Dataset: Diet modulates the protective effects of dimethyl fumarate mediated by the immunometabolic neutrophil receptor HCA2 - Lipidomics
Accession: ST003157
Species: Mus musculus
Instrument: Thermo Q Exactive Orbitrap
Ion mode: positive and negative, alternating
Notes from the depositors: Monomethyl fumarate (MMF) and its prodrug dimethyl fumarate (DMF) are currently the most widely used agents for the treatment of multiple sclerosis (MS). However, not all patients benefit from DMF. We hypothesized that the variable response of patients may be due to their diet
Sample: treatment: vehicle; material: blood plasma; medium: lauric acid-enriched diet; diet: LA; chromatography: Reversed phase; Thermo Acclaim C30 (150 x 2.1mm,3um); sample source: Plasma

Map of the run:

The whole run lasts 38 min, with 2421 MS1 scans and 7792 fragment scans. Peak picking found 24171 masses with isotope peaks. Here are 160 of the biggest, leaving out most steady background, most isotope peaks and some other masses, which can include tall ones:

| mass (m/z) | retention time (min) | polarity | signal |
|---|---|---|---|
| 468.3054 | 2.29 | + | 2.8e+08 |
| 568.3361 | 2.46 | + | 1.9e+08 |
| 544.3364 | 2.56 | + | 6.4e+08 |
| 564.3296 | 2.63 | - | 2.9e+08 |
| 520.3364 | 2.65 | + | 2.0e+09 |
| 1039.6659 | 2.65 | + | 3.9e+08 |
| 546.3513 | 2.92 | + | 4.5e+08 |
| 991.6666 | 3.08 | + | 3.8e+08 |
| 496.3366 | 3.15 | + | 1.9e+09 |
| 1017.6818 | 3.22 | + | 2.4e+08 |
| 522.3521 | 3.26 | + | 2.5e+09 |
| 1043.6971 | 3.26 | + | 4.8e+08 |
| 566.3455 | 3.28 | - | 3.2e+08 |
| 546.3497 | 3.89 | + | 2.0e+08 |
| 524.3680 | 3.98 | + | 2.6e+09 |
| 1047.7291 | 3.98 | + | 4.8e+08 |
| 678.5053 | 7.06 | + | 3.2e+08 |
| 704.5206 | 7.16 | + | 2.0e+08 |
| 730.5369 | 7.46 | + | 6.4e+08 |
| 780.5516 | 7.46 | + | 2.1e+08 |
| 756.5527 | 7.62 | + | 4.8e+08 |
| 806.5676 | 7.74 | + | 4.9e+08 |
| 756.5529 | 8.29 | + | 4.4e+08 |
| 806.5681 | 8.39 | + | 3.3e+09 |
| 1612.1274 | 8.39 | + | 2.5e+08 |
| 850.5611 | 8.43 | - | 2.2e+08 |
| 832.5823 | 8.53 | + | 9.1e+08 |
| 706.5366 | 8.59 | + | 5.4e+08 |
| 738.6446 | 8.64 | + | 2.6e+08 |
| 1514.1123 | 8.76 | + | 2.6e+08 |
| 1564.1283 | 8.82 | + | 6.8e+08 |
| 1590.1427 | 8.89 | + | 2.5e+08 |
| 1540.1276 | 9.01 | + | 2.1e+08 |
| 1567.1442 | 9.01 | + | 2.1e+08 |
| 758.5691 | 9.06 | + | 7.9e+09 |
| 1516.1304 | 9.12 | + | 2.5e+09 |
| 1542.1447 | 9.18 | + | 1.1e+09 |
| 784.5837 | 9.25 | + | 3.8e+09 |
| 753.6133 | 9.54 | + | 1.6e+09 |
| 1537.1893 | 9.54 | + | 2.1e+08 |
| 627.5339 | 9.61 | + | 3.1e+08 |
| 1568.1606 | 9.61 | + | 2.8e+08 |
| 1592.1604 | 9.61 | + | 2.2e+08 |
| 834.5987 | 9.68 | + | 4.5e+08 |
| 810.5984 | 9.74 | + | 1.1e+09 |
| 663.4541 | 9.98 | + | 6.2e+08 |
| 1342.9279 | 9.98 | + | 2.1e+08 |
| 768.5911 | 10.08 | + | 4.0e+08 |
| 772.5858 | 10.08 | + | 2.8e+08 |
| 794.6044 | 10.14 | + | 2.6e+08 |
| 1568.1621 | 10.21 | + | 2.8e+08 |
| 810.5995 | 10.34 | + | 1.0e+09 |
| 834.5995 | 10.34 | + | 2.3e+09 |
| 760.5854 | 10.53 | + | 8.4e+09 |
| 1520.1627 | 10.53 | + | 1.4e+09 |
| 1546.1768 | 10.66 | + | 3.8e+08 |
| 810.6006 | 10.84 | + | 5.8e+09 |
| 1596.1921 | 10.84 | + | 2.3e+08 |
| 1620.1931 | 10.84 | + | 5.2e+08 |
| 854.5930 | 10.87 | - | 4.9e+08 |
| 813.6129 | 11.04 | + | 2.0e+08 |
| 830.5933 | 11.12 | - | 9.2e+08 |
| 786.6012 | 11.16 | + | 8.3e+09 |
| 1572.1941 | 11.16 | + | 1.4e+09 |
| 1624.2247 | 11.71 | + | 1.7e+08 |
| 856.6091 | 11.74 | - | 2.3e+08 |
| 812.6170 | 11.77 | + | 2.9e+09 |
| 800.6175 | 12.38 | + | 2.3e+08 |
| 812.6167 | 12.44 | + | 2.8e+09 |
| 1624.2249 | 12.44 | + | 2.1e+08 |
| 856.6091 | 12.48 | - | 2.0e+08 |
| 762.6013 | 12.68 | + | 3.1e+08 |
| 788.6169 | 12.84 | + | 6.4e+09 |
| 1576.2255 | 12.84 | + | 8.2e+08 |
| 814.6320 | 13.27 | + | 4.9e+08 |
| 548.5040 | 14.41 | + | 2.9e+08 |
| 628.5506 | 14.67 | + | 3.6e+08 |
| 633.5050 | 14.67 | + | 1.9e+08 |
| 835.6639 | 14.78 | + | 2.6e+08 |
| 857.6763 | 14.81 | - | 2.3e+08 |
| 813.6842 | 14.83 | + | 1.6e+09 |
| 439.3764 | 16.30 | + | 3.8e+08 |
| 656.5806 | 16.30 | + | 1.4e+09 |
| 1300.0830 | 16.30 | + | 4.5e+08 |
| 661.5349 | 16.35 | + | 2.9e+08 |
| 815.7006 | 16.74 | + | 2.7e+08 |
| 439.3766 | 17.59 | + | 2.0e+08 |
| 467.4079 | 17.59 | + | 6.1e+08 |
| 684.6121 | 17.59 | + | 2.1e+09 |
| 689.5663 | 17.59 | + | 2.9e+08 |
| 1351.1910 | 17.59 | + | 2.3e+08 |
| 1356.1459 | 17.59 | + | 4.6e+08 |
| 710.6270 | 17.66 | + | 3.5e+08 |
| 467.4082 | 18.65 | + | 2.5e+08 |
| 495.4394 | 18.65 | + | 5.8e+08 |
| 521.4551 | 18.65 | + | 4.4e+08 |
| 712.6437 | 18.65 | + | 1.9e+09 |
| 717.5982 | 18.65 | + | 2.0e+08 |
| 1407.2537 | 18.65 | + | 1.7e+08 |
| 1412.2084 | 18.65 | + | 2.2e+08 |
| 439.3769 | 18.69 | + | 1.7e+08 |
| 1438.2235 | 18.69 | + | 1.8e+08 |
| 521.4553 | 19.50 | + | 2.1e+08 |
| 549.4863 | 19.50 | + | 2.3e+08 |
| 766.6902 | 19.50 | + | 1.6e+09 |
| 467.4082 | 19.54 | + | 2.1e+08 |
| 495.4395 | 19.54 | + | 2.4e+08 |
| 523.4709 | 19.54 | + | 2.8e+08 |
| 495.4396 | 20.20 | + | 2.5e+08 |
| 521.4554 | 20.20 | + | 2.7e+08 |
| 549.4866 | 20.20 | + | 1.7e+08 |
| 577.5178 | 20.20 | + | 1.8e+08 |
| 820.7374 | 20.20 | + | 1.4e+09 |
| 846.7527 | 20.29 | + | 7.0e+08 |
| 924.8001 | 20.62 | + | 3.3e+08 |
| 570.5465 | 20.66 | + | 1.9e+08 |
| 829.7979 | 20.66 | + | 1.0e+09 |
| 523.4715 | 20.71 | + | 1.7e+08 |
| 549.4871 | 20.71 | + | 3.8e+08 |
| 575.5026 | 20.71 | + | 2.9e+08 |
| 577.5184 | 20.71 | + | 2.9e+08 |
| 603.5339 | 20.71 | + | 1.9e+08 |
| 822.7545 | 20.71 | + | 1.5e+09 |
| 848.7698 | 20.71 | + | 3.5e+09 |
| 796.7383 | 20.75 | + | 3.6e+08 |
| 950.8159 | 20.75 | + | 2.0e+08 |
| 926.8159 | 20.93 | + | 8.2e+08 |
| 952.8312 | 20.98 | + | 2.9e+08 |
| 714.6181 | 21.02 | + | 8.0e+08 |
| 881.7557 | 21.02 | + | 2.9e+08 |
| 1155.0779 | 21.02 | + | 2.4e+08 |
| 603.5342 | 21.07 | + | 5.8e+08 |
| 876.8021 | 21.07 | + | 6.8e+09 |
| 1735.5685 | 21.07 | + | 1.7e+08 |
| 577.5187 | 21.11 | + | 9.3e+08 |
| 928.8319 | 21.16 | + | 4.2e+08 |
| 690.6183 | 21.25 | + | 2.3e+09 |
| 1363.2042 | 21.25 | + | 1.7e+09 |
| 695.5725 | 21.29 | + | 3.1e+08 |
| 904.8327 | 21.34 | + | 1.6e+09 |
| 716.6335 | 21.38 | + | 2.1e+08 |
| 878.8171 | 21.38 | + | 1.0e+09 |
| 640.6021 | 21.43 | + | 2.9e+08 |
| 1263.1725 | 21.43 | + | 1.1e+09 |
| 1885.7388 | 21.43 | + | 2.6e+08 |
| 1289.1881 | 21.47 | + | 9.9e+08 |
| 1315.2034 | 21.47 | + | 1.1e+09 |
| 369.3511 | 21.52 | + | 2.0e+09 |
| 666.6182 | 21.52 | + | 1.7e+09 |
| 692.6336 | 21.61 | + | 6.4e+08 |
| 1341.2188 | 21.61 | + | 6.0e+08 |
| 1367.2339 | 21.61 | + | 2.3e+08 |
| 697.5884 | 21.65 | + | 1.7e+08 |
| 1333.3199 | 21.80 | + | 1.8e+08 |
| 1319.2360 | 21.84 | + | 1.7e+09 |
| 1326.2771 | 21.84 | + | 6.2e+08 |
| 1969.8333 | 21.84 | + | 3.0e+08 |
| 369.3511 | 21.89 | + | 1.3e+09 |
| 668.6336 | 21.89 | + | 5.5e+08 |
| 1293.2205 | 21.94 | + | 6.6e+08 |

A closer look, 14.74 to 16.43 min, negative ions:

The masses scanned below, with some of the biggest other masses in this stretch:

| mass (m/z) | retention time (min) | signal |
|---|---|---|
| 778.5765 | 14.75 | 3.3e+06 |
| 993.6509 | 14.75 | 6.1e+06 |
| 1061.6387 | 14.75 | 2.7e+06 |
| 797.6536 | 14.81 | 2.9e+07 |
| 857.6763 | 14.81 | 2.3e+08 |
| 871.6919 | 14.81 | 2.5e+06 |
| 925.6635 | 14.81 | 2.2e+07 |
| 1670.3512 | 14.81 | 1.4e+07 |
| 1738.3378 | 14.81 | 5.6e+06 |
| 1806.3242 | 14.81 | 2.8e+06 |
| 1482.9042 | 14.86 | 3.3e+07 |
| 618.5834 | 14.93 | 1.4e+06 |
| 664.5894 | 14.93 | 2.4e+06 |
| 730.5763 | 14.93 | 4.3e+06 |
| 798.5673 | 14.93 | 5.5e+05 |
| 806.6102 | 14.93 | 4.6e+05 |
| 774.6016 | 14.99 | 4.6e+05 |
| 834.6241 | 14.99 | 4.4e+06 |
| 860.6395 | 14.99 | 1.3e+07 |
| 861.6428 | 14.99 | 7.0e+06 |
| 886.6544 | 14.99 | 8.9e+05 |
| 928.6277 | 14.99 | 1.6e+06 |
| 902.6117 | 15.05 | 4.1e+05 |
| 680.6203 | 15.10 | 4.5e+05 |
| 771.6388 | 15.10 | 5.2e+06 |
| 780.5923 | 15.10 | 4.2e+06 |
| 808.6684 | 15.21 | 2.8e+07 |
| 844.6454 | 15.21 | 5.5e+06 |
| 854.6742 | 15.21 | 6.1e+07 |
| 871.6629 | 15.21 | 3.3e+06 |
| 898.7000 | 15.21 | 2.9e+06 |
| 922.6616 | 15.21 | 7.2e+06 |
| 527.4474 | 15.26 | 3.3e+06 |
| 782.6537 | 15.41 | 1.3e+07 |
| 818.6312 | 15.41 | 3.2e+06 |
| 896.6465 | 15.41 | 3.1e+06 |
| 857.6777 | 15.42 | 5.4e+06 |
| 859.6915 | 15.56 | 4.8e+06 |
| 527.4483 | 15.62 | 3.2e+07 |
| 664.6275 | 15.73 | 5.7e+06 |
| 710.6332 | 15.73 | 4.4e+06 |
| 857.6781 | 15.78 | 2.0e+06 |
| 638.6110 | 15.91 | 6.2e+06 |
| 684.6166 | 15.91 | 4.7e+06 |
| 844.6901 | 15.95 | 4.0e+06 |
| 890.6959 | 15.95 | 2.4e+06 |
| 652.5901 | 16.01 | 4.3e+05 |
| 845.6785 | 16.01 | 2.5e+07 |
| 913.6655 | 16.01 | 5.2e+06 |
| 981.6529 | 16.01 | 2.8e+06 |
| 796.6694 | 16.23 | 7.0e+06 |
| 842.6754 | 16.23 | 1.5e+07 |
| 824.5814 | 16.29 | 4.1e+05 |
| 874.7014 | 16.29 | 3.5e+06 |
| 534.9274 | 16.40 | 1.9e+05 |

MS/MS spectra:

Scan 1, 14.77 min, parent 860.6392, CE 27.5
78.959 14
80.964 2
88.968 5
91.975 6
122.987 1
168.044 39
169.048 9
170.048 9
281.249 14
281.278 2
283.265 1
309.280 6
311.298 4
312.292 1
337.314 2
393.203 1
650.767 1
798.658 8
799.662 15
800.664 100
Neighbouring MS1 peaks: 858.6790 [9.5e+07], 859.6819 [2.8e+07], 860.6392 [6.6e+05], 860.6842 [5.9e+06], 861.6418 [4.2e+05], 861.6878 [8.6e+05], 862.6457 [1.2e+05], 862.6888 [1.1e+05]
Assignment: Fragments: 281.249 C18H33O2-, 168.044 C4H11NO4P-, 78.959 O3P-. Tentative composition C47H91NO10P-. The spectrum may be mixed.

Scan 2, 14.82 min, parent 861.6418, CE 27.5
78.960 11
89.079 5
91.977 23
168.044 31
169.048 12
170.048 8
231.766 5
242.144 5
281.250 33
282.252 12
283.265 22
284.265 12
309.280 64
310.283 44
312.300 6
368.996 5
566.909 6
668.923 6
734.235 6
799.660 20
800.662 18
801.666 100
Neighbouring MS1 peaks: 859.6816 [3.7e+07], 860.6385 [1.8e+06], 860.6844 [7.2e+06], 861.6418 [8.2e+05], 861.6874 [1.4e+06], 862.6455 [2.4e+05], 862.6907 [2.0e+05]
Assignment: Tentative composition C47H91NO10P-. Confidence 0.89. Class: Glycerophospholipids. The selected precursor is its M+1 isotope peak. The spectrum may be mixed.

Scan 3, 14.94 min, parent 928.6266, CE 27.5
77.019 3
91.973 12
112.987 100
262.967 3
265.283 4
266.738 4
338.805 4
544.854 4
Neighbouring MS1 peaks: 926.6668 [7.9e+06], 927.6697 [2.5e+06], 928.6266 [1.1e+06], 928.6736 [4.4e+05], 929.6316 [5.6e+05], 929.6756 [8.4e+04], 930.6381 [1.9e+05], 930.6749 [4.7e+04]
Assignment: Tentative composition C48H92NNaO12P-. Another ion of the same compound would help confirm this. Confidence 0.78.

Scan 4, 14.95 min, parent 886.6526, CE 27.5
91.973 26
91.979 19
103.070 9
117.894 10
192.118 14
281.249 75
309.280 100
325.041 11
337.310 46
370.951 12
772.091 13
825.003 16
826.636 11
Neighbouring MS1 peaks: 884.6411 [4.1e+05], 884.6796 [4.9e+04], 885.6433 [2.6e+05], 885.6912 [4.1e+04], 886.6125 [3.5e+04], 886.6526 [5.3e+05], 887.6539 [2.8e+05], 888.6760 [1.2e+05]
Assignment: Fragments are those of a phosphatidylcholine. Mass fits PC 40:2, C48H92NO8P, as [M+HCOO]-.

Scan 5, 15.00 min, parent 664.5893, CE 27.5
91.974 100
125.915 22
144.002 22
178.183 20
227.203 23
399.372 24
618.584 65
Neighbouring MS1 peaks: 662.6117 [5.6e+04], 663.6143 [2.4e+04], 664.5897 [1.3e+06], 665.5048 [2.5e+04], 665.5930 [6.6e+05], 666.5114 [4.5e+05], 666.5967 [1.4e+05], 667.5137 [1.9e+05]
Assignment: Fragments: 618.584 C40H76NO3-, 227.203 C14H27O2-. Tentative composition C41H78NO5-. Confidence 0.77.

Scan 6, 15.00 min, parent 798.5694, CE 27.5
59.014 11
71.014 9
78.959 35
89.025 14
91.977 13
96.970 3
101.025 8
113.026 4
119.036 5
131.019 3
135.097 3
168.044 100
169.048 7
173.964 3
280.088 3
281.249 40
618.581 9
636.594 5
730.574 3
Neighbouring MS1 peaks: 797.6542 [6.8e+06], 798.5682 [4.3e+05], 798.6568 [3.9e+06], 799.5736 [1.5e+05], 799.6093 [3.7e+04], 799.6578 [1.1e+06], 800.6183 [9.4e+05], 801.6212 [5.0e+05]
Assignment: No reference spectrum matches. No formula scored well. By mass alone: 89.025 C3H5O3-, 71.014 C3H3O2-, 59.014 C2H3O2-. The spectrum may be mixed.

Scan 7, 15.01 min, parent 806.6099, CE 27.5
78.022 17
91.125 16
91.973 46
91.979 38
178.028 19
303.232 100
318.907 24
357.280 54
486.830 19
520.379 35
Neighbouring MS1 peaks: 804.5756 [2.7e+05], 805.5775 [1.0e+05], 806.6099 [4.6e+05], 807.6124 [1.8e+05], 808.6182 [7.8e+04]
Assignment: Ion C47H85NO7P-, likely [M-H]- of C47H86NO7P; structure open. A better scan would help confirm this. Confidence 0.76.

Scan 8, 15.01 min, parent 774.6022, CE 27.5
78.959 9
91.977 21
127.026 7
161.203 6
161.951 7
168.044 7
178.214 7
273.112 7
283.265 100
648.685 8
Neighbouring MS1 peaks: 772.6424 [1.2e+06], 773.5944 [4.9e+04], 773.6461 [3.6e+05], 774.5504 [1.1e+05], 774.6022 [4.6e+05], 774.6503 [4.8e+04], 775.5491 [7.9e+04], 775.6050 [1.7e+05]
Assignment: Tentative composition C43H85NO8P-. Confidence 0.77. Class: Glycerophospholipids.
Structure candidates for C43H86NO8P [M-H]-, most likely first:
- 0.39 1,2-Distearoyl-glycero-3-phospho-N,N-dimethylethanolamine, CCCCCCCCCCCCCCCCCC(=O)OCC(COP(=O)(O)OCCN(C)C)OC(=O)CCCCCCCCCCCCCCCCC
- 0.61 something else

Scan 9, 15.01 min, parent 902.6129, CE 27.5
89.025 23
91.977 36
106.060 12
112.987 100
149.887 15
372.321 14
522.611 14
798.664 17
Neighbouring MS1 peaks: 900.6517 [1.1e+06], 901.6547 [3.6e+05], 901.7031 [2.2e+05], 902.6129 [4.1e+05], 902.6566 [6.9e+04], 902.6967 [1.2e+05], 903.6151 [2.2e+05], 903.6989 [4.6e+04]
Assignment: Tentative composition C46H90NNaO12P-. Another ion of the same compound would help confirm this. Confidence 0.62.

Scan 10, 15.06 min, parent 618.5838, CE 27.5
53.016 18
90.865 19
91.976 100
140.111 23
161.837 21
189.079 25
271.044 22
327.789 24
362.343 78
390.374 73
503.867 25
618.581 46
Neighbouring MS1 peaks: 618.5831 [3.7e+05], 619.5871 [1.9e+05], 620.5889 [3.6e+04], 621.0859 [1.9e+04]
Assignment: Elutes with scan 5, whose fragments include this mass, so it may be a piece broken off in the ion source. From this scan alone: Tentative composition C40H76NO3-. Another ion of the same compound would help confirm this.

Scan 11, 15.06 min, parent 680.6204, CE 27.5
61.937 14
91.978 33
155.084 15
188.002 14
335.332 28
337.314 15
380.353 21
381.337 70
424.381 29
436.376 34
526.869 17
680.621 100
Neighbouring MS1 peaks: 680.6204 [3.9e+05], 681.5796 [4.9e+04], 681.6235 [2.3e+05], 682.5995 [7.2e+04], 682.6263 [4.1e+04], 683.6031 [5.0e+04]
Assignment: Tentative composition C42H82NO5-. Confidence 0.72.

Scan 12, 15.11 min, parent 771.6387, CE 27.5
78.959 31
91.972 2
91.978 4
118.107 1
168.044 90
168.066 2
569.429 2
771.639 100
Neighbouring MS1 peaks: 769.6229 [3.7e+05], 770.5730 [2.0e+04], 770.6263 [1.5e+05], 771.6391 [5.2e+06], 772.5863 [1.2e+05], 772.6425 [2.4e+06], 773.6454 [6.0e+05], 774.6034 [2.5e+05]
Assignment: Ion C44H88N2O6P-, likely [M-H]- of C44H89N2O6P; structure open. Confidence 0.83.

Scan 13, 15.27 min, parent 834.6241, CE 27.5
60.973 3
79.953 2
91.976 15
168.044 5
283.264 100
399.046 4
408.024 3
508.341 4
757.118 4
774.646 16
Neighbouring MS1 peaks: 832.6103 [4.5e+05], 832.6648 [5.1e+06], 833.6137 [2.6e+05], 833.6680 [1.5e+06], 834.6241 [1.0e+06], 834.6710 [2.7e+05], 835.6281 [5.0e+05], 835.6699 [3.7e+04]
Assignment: Likely the lipid PC 36:0 (C44H88NO8P, [M+HCOO]-). Confidence 0.74.

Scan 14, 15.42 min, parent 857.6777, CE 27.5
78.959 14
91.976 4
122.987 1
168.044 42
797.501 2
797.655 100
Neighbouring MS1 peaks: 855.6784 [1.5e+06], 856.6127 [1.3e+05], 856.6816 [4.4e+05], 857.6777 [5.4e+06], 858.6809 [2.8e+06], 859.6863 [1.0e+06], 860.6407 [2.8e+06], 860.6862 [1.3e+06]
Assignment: Lipid: SM 42:2;O2 (C47H93N2O6P, [M+HCOO]-). Sum composition; the individual chains are not resolved.

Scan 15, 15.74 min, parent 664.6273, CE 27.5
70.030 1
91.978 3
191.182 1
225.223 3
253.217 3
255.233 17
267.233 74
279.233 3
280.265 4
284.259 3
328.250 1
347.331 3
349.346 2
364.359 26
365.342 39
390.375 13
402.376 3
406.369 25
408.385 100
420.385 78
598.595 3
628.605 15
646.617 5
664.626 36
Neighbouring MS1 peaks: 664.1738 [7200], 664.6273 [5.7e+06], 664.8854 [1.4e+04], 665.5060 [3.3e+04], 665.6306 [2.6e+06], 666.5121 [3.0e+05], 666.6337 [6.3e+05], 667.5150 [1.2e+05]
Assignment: Peaks explained: 420.385 C27H50NO2-, 408.385 C26H50NO2-, 406.369 C26H48NO2-, 365.342 C24H45O2-, 364.359 C24H46NO-, 267.233 C17H31O2-. The ion is C42H82NO4-. Confidence 0.97.

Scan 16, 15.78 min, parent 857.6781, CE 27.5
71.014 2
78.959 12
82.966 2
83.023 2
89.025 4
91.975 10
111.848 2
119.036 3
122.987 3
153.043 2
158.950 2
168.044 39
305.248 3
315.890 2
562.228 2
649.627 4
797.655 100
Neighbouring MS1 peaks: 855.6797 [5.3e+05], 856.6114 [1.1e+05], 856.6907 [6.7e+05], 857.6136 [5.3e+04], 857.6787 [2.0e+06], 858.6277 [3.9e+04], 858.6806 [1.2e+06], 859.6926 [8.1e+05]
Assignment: Assigned ions: 797.655 C46H90N2O6P-, 168.044 C4H11NO4P-, 78.959 O3P-. Level 3: SM 42:2;O2 | C47H93N2O6P | [M+HCOO]-.

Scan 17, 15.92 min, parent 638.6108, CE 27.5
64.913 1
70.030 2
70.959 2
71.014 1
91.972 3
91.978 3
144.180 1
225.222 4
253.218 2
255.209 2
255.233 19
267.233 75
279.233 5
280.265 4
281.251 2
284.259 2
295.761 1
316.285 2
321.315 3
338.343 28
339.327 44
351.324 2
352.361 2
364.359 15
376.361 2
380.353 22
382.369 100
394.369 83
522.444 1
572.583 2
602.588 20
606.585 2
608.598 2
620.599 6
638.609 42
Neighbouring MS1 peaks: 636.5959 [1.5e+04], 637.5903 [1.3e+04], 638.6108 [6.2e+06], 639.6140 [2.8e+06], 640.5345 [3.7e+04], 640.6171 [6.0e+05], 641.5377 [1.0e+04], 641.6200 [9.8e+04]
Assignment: The ion is C40H80NO4-. Another ion of the same compound would help confirm this. Confidence 0.90.

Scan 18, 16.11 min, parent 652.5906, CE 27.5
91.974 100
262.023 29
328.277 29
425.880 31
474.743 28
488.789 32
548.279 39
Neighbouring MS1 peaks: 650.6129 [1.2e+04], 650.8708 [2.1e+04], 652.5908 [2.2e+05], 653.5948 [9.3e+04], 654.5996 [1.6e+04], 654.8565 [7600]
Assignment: Reads as inorganic or metal-containing ion. Confidence 0.65.

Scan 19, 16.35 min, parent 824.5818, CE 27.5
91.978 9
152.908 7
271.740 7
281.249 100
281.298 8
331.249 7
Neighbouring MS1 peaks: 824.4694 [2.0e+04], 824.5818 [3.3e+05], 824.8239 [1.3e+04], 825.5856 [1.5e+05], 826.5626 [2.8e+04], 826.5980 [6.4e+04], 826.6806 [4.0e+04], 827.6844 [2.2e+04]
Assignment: A weak lead: PC 38:4;O, C46H84NO9P, [M-H]-. Confidence 0.59.

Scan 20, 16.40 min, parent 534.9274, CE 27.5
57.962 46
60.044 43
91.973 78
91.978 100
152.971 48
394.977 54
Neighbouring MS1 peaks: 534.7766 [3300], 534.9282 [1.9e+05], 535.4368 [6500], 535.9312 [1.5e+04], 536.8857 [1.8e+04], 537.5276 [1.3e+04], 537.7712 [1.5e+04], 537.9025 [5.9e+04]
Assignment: Reads as inorganic or metal-containing ion. Confidence 0.65.

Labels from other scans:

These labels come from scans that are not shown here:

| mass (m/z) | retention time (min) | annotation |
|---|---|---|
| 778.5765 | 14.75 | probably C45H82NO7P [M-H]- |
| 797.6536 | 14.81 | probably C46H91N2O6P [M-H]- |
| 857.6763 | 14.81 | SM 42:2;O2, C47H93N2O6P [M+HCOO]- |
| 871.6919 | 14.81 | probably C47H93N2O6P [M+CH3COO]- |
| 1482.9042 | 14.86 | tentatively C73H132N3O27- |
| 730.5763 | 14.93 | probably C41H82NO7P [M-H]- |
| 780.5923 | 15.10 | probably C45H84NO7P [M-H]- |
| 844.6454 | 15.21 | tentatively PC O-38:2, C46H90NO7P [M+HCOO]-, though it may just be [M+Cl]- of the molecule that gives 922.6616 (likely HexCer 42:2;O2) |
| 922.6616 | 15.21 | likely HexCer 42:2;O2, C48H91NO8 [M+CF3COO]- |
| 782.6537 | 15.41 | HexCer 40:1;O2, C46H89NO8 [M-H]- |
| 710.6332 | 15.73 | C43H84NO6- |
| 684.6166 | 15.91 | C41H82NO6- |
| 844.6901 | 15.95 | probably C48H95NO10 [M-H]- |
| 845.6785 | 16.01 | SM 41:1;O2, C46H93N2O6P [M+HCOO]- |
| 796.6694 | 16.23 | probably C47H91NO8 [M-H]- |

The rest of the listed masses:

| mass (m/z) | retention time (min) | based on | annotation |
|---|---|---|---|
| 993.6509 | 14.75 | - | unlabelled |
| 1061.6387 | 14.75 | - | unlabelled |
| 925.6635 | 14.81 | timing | probably [M+HCOO+HCOONa]- of the molecule that gives 857.6763 (SM 42:2;O2) |
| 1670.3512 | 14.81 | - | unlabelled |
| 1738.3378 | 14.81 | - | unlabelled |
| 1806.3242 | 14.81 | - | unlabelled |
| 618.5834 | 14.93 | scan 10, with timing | C40H76NO3-, probably an in-source fragment of the molecule that gives 664.5894 (tentatively C41H78NO5-) |
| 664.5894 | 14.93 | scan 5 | tentatively C41H78NO5- |
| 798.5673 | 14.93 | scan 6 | unlabelled |
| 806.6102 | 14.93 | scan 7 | probably C47H86NO7P [M-H]- |
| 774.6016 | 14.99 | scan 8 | tentatively C43H85NO8P- |
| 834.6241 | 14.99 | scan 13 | likely PC 36:0, C44H88NO8P [M+HCOO]- |
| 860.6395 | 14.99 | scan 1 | tentatively C47H91NO10P- (the spectrum may be mixed) |
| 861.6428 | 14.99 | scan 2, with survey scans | probably an isotope peak of 860.6395 |
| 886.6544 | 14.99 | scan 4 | PC 40:2, C48H92NO8P [M+HCOO]- |
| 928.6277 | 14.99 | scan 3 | tentatively C48H92NNaO12P- |
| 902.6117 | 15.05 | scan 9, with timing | probably [M+HCOO+HCOONa]- of the molecule that gives 834.6241 (likely PC 36:0) |
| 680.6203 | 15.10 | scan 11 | tentatively C42H82NO5- |
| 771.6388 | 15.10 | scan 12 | probably C44H89N2O6P [M-H]- |
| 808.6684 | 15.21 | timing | probably [M-H]- of the molecule that gives 922.6616 (likely HexCer 42:2;O2) |
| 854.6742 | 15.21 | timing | probably [M+HCOO]- of the molecule that gives 922.6616 (likely HexCer 42:2;O2) |
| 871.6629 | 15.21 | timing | probably [M+NO3]- of the molecule that gives 922.6616 (likely HexCer 42:2;O2) |
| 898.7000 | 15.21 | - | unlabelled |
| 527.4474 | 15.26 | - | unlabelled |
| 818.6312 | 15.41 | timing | probably [M+Cl]- of the molecule that gives 782.6537 (HexCer 40:1;O2) |
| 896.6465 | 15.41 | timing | probably [M+CF3COO]- of the molecule that gives 782.6537 (HexCer 40:1;O2) |
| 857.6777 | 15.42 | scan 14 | SM 42:2;O2, C47H93N2O6P [M+HCOO]- |
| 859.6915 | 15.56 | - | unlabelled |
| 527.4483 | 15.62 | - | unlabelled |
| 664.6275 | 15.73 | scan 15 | C42H82NO4- |
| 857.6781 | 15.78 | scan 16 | SM 42:2;O2, C47H93N2O6P [M+HCOO]- |
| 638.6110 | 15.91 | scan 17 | probably C40H80NO4- |
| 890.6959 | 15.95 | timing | probably [M+HCOO]- of the molecule that gives 844.6901 (C48H95NO10) |
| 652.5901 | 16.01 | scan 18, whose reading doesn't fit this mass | unlabelled |
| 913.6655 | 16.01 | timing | probably [M+HCOO+HCOONa]- of the molecule that gives 845.6785 (SM 41:1;O2) |
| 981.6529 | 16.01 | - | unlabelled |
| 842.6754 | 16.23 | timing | probably [M+HCOO]- of the molecule that gives 796.6694 (C47H91NO8) |
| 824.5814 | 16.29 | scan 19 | tentatively PC 38:4;O, C46H84NO9P [M-H]- |
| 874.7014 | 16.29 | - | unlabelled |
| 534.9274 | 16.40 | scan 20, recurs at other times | probably an inorganic or metal-containing ion (perhaps background, or a peak's tail) |

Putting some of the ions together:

- At 14.81 min, 2 masses probably come from one molecule, SM 42:2;O2 (C47H93N2O6P): 857.6763 [M+HCOO]- and 925.6635 [M+HCOO+HCOONa]-.
- At 14.99 min, 2 masses probably come from one molecule, likely PC 36:0 (C44H88NO8P): 834.6241 [M+HCOO]- and 902.6117 [M+HCOO+HCOONa]-.
- At 15.21 min, 4 masses probably come from one molecule, likely HexCer 42:2;O2 (C48H91NO8): 922.6616 [M+CF3COO]-, 808.6684 [M-H]-, 854.6742 [M+HCOO]- and 871.6629 [M+NO3]-.
- At 15.41 min, 3 masses probably come from one molecule, HexCer 40:1;O2 (C46H89NO8): 782.6537 [M-H]-, 818.6312 [M+Cl]- and 896.6465 [M+CF3COO]-.
- At 15.95 min, 2 masses probably come from one molecule, C48H95NO10: 844.6901 [M-H]- and 890.6959 [M+HCOO]-.
- At 16.01 min, 2 masses probably come from one molecule, SM 41:1;O2 (C46H93N2O6P): 845.6785 [M+HCOO]- and 913.6655 [M+HCOO+HCOONa]-.
- At 16.23 min, 2 masses probably come from one molecule, C47H91NO8: 796.6694 [M-H]- and 842.6754 [M+HCOO]-.